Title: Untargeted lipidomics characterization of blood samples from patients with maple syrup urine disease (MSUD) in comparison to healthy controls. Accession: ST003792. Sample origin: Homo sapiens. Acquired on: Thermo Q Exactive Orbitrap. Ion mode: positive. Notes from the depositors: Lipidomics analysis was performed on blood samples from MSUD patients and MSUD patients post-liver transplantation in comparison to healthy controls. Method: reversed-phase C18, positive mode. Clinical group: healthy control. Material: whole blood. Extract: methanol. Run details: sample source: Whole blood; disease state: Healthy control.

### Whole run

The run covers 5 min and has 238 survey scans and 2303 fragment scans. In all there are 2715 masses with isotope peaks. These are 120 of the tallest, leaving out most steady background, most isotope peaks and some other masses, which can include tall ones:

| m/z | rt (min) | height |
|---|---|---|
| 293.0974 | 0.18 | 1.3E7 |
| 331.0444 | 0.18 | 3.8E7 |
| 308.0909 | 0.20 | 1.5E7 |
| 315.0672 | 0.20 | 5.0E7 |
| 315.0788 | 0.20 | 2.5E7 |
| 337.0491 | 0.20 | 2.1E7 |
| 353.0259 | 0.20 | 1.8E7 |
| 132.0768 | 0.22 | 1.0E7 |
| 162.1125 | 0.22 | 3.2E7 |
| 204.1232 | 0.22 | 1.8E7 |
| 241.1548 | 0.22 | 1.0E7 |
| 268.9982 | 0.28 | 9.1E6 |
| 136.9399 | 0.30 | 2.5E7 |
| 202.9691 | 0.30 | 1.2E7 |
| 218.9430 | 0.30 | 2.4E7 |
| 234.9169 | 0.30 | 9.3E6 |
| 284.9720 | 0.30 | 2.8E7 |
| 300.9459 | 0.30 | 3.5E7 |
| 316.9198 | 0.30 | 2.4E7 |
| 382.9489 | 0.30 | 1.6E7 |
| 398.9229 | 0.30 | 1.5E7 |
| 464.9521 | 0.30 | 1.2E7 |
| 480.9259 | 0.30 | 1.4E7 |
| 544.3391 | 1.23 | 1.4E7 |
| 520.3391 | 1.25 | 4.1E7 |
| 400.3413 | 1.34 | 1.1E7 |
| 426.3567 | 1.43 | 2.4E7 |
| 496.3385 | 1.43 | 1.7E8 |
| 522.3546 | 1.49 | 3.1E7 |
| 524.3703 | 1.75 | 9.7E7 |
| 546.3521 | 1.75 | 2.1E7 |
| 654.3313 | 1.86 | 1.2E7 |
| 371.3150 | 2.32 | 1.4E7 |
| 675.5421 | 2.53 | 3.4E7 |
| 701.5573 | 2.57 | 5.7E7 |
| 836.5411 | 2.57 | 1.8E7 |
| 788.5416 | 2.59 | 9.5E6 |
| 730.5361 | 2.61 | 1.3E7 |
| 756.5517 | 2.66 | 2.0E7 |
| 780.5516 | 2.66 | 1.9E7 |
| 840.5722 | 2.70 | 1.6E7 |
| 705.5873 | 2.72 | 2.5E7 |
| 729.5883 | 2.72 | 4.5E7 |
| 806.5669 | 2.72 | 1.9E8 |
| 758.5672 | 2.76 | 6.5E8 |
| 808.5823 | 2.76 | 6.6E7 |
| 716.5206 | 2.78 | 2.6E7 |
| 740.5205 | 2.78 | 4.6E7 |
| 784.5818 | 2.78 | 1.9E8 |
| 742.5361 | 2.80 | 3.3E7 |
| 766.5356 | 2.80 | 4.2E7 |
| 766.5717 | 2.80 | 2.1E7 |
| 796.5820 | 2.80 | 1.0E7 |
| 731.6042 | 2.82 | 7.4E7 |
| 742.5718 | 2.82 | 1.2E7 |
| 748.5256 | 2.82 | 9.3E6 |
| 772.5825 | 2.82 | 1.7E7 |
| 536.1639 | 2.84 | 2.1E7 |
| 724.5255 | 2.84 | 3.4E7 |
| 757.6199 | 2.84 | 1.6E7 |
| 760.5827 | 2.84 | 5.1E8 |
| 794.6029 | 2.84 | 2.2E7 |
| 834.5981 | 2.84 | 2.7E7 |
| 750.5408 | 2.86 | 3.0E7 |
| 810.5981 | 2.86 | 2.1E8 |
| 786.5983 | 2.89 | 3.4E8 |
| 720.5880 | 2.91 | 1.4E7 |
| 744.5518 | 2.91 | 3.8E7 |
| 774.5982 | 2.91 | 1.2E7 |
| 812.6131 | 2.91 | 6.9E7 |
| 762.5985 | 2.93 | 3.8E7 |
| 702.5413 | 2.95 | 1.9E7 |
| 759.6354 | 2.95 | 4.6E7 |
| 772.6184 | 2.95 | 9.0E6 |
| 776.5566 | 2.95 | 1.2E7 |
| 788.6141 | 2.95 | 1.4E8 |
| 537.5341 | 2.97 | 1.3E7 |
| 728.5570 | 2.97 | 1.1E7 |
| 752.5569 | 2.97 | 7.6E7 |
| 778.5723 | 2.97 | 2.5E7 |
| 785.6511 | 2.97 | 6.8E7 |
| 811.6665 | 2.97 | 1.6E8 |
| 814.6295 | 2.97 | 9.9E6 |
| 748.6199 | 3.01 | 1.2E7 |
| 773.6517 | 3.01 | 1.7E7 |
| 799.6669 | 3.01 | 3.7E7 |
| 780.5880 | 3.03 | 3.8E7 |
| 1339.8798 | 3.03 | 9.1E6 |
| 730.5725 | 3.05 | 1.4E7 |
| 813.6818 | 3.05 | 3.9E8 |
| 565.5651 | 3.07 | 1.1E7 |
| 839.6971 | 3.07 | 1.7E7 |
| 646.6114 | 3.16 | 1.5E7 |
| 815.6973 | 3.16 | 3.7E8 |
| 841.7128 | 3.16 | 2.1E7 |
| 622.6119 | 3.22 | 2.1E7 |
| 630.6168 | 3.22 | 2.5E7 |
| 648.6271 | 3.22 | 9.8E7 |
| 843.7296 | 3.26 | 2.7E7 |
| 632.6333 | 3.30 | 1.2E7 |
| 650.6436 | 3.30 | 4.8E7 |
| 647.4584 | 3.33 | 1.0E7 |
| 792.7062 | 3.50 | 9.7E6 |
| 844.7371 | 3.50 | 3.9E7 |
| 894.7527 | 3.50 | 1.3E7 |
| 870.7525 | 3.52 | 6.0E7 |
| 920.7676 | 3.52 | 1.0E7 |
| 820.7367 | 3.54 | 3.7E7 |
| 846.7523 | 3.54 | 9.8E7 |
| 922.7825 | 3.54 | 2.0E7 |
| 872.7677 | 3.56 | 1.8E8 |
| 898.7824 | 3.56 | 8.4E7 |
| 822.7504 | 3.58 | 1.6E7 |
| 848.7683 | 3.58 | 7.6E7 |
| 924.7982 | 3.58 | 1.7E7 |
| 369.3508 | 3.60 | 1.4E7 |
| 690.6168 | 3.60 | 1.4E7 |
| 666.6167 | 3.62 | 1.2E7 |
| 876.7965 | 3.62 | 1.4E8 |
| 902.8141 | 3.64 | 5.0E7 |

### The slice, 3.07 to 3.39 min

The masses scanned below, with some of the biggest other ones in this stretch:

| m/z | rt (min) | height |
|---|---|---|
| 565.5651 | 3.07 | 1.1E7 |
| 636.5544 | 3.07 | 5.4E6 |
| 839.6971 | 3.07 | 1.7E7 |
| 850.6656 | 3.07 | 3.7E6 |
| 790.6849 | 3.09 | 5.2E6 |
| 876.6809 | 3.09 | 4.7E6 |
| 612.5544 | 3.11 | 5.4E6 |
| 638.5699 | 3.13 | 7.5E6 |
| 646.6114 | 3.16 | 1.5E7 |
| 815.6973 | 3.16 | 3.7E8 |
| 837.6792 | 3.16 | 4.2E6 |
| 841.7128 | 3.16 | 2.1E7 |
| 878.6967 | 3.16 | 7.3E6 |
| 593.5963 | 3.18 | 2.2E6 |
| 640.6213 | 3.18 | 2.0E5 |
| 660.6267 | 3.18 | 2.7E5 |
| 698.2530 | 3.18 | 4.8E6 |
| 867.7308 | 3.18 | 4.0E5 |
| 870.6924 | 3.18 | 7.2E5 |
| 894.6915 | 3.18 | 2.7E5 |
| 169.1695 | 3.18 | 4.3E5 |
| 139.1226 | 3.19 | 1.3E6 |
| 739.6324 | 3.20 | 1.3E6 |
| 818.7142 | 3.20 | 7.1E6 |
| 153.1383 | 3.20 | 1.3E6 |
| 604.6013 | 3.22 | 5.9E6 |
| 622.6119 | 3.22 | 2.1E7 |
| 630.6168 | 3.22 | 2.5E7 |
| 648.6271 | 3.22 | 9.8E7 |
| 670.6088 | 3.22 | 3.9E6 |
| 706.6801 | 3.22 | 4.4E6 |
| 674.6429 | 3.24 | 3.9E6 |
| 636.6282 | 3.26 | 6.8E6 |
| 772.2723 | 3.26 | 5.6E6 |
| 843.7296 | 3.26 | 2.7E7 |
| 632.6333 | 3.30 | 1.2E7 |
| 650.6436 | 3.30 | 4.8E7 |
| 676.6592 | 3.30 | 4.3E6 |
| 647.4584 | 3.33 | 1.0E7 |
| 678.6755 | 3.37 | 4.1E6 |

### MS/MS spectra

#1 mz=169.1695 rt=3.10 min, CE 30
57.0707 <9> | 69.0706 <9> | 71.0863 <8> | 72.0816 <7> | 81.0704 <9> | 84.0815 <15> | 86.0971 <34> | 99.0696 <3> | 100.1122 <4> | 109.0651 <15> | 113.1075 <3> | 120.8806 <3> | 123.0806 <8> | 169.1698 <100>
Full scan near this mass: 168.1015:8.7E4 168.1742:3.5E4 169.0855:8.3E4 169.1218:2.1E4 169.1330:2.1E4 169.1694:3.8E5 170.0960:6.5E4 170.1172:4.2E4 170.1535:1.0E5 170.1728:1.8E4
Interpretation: C10H21N2+; most likely C10H20N2 as [M+H]+. No structure assigned.
Peaks:
57.0707 = C4H9+ loss of C6H12N2
69.0706 = C5H9+ loss of C5H12N2
71.0863 = C5H11+ loss of C5H10N2
72.0816 = C4H10N+ loss of C6H11N
81.0704 = C6H9+ loss of C4H12N2
84.0815 = C5H10N+ loss of C5H11N
86.0971 = C5H12N+ loss of C5H9N
100.1122 = C6H14N+ loss of C4H7N
113.1075 = C6H13N2+ loss of C4H8
169.1698 = C10H21N2+ precursor

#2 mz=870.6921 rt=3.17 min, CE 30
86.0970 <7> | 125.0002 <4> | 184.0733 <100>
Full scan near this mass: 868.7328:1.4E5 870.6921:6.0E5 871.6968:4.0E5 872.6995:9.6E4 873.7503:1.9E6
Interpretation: [M+H]+ of PC 42:2, C50H96NO8P (rule-based lipid annotation).
Peaks:
86.0970 = C5H12N+
184.0733 = C5H15NO4P+

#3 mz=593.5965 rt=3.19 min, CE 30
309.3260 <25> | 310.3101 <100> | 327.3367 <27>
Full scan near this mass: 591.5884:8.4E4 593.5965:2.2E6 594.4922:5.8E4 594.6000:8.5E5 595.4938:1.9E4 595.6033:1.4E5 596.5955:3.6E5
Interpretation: Tentative composition C38H77N2O2+. This spectrum alone may not be enough to confirm it.

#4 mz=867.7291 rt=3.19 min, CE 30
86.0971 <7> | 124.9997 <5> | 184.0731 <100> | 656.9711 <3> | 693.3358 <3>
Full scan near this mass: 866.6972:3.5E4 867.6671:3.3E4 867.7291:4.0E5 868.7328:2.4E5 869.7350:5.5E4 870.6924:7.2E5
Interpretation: sphingomyelin; SM 46:3;O2; C51H99N2O6P; [M+H]+.
Peaks:
86.0971 = C5H12N+

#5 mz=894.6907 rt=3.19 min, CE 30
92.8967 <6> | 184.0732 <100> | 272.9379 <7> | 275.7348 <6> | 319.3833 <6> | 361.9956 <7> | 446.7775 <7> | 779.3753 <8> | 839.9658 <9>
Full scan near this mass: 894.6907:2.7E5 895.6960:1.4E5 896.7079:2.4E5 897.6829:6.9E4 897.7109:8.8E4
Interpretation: PC 44:4, C52H96NO8P, [M+H]+; phosphatidylcholine by its class-specific fragments.
Peaks:
184.0732 = C5H15NO4P+

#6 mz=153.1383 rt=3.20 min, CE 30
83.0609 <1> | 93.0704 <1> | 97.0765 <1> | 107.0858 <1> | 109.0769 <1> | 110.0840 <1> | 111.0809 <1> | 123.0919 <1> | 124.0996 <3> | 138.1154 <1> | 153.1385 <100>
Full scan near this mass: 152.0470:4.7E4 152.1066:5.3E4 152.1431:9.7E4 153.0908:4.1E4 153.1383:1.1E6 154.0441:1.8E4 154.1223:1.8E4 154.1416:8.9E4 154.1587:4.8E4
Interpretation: The ion is C9H17N2+.
Peaks:
83.0609 = C4H7N2+ loss of C5H10
93.0704 = C7H9+ loss of C2H8N2
97.0765 = C5H9N2+ loss of C4H8
107.0858 = C8H11+ loss of CH6N2
109.0769 = C6H9N2+ loss of C3H8
123.0919 = C7H11N2+ loss of C2H6
153.1385 = C9H17N2+ precursor

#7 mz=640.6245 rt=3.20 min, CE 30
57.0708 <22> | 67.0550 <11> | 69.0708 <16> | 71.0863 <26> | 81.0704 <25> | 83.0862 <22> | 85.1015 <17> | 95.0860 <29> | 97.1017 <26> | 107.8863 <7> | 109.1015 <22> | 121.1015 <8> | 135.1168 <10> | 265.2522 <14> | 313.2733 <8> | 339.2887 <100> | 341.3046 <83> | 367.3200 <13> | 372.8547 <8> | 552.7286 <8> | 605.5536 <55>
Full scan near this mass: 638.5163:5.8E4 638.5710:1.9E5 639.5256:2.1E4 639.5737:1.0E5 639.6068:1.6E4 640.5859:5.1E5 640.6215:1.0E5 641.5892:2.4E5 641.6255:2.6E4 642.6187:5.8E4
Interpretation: No formula scored well. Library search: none. The spectrum may be mixed.

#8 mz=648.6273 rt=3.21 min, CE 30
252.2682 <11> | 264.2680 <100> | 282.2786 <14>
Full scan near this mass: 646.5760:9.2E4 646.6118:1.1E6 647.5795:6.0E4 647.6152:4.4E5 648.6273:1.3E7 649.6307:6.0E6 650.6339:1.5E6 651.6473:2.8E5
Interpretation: Cer 18:1;O2/24:1, C42H81NO3, [M+H]+; ceramide by its class-specific fragments.

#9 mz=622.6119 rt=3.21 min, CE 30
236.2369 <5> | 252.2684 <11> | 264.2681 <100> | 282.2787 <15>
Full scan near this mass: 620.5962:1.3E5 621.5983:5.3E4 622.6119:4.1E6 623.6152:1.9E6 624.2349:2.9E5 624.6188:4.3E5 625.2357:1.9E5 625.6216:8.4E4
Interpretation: Fragments are those of a ceramide. Mass fits Cer 18:1;O2/22:0, C40H79NO3, as [M+H]+.

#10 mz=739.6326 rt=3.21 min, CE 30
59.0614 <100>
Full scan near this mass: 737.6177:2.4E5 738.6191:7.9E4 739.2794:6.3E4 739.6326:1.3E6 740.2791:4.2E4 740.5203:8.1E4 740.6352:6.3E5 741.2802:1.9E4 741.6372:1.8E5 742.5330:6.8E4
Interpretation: Tentative composition C47H83N2O4+. Another ion of the same compound would help confirm this.
Peaks:
59.0614 = C2H7N2+

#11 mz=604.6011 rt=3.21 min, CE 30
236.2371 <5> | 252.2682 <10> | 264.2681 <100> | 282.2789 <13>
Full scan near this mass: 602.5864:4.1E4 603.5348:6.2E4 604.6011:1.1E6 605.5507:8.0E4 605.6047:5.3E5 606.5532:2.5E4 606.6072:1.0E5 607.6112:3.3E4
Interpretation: [M+H-H2O]+ of Cer 18:1;O2/22:0, C40H79NO3 (rule-based lipid annotation).

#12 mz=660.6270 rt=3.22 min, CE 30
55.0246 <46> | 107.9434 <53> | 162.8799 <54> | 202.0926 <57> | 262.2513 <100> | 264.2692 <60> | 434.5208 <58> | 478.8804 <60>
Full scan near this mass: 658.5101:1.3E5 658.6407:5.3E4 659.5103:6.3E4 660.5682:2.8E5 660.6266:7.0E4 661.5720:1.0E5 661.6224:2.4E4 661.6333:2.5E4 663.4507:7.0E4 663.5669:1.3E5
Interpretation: Tentative composition C43H82NO3+. Some main peaks are unassigned, so the spectrum may be mixed. The spectrum may be mixed.

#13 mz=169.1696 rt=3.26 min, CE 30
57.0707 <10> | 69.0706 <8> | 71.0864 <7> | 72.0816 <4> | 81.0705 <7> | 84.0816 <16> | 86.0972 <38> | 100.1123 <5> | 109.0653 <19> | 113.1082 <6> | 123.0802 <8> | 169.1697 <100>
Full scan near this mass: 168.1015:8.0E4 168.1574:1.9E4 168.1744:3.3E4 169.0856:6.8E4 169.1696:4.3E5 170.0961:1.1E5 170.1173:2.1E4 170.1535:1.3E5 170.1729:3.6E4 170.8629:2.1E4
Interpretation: C10H21N2+; most likely C10H20N2 as [M+H]+. No structure assigned.
Peaks:
57.0707 = C4H9+ loss of C6H12N2
69.0706 = C5H9+ loss of C5H12N2
71.0864 = C5H11+ loss of C5H10N2
72.0816 = C4H10N+ loss of C6H11N
81.0705 = C6H9+ loss of C4H12N2
84.0816 = C5H10N+ loss of C5H11N
86.0972 = C5H12N+ loss of C5H9N
100.1123 = C6H14N+ loss of C4H7N
113.1082 = C6H13N2+ loss of C4H8
169.1697 = C10H21N2+ precursor

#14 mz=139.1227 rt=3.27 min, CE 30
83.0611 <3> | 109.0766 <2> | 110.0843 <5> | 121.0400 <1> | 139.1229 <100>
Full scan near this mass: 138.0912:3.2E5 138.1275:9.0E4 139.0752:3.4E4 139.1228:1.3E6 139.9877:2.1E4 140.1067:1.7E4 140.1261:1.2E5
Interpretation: C8H15N2+; most likely C8H14N2 as [M+H]+. No structure assigned.
Peaks:
83.0611 = C4H7N2+ loss of C4H8
109.0766 = C6H9N2+ loss of C2H6
139.1229 = C8H15N2+ precursor

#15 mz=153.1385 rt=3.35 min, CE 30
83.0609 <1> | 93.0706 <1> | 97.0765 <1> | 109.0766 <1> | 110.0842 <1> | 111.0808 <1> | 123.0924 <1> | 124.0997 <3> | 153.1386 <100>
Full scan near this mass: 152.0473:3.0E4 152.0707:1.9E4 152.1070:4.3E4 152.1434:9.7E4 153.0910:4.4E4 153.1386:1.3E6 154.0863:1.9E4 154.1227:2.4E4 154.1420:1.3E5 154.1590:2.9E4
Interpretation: The ion is C9H17N2+.
Peaks:
83.0609 = C4H7N2+ loss of C5H10
93.0706 = C7H9+ loss of C2H8N2
97.0765 = C5H9N2+ loss of C4H8
109.0766 = C6H9N2+ loss of C3H8
123.0924 = C7H11N2+ loss of C2H6
153.1386 = C9H17N2+ precursor

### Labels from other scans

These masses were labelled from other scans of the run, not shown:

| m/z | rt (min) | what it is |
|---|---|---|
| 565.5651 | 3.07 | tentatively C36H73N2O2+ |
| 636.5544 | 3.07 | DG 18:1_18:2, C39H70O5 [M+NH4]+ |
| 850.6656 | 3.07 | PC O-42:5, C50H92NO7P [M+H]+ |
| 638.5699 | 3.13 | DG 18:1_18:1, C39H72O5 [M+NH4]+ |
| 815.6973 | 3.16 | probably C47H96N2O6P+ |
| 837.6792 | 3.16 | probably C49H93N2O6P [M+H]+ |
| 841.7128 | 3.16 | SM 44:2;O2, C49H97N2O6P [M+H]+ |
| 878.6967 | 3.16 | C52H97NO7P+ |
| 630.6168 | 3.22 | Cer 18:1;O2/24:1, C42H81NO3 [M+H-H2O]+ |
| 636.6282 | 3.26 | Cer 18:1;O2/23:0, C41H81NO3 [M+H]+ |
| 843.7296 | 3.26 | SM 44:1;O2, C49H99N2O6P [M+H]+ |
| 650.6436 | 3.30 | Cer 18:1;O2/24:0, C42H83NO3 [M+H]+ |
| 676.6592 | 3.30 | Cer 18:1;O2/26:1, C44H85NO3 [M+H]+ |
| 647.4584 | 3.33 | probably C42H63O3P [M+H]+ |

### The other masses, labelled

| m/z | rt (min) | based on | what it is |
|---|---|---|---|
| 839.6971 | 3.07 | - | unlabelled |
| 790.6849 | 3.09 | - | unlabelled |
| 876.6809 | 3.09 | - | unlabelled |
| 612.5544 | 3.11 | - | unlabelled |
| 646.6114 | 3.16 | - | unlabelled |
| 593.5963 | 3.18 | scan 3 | tentatively C38H77N2O2+ |
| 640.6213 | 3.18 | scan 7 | unlabelled |
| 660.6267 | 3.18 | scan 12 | tentatively C43H82NO3+ (the spectrum may be mixed) |
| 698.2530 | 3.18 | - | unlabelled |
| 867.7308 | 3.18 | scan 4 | SM 46:3;O2, C51H99N2O6P [M+H]+ |
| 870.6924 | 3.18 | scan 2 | PC 42:2, C50H96NO8P [M+H]+ |
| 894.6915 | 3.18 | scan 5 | PC 44:4, C52H96NO8P [M+H]+ |
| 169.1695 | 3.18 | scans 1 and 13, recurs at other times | probably C10H20N2 [M+H]+ (perhaps background, or a peak's tail) |
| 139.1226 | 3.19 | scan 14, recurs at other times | probably C8H14N2 [M+H]+ (perhaps background, or a peak's tail) |
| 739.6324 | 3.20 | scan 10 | tentatively C47H83N2O4+ |
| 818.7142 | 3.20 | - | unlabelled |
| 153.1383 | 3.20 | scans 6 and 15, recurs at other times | C9H17N2+ (perhaps background, or a peak's tail) |
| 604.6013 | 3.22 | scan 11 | Cer 18:1;O2/22:0, C40H79NO3 [M+H-H2O]+ |
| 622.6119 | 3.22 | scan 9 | Cer 18:1;O2/22:0, C40H79NO3 [M+H]+ |
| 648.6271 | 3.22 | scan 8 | Cer 18:1;O2/24:1, C42H81NO3 [M+H]+ |
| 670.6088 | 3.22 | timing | probably [M+Na]+ of the molecule that gives 648.6271 (Cer 18:1;O2/24:1) |
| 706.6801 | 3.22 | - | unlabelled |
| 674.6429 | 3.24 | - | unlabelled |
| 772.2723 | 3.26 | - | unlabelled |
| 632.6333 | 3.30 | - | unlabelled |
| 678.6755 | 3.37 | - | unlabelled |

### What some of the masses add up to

- At 3.22 min, 2 masses probably come from one molecule, Cer 18:1;O2/24:1 (C42H81NO3): 648.6271 [M+H]+ and 670.6088 [M+Na]+.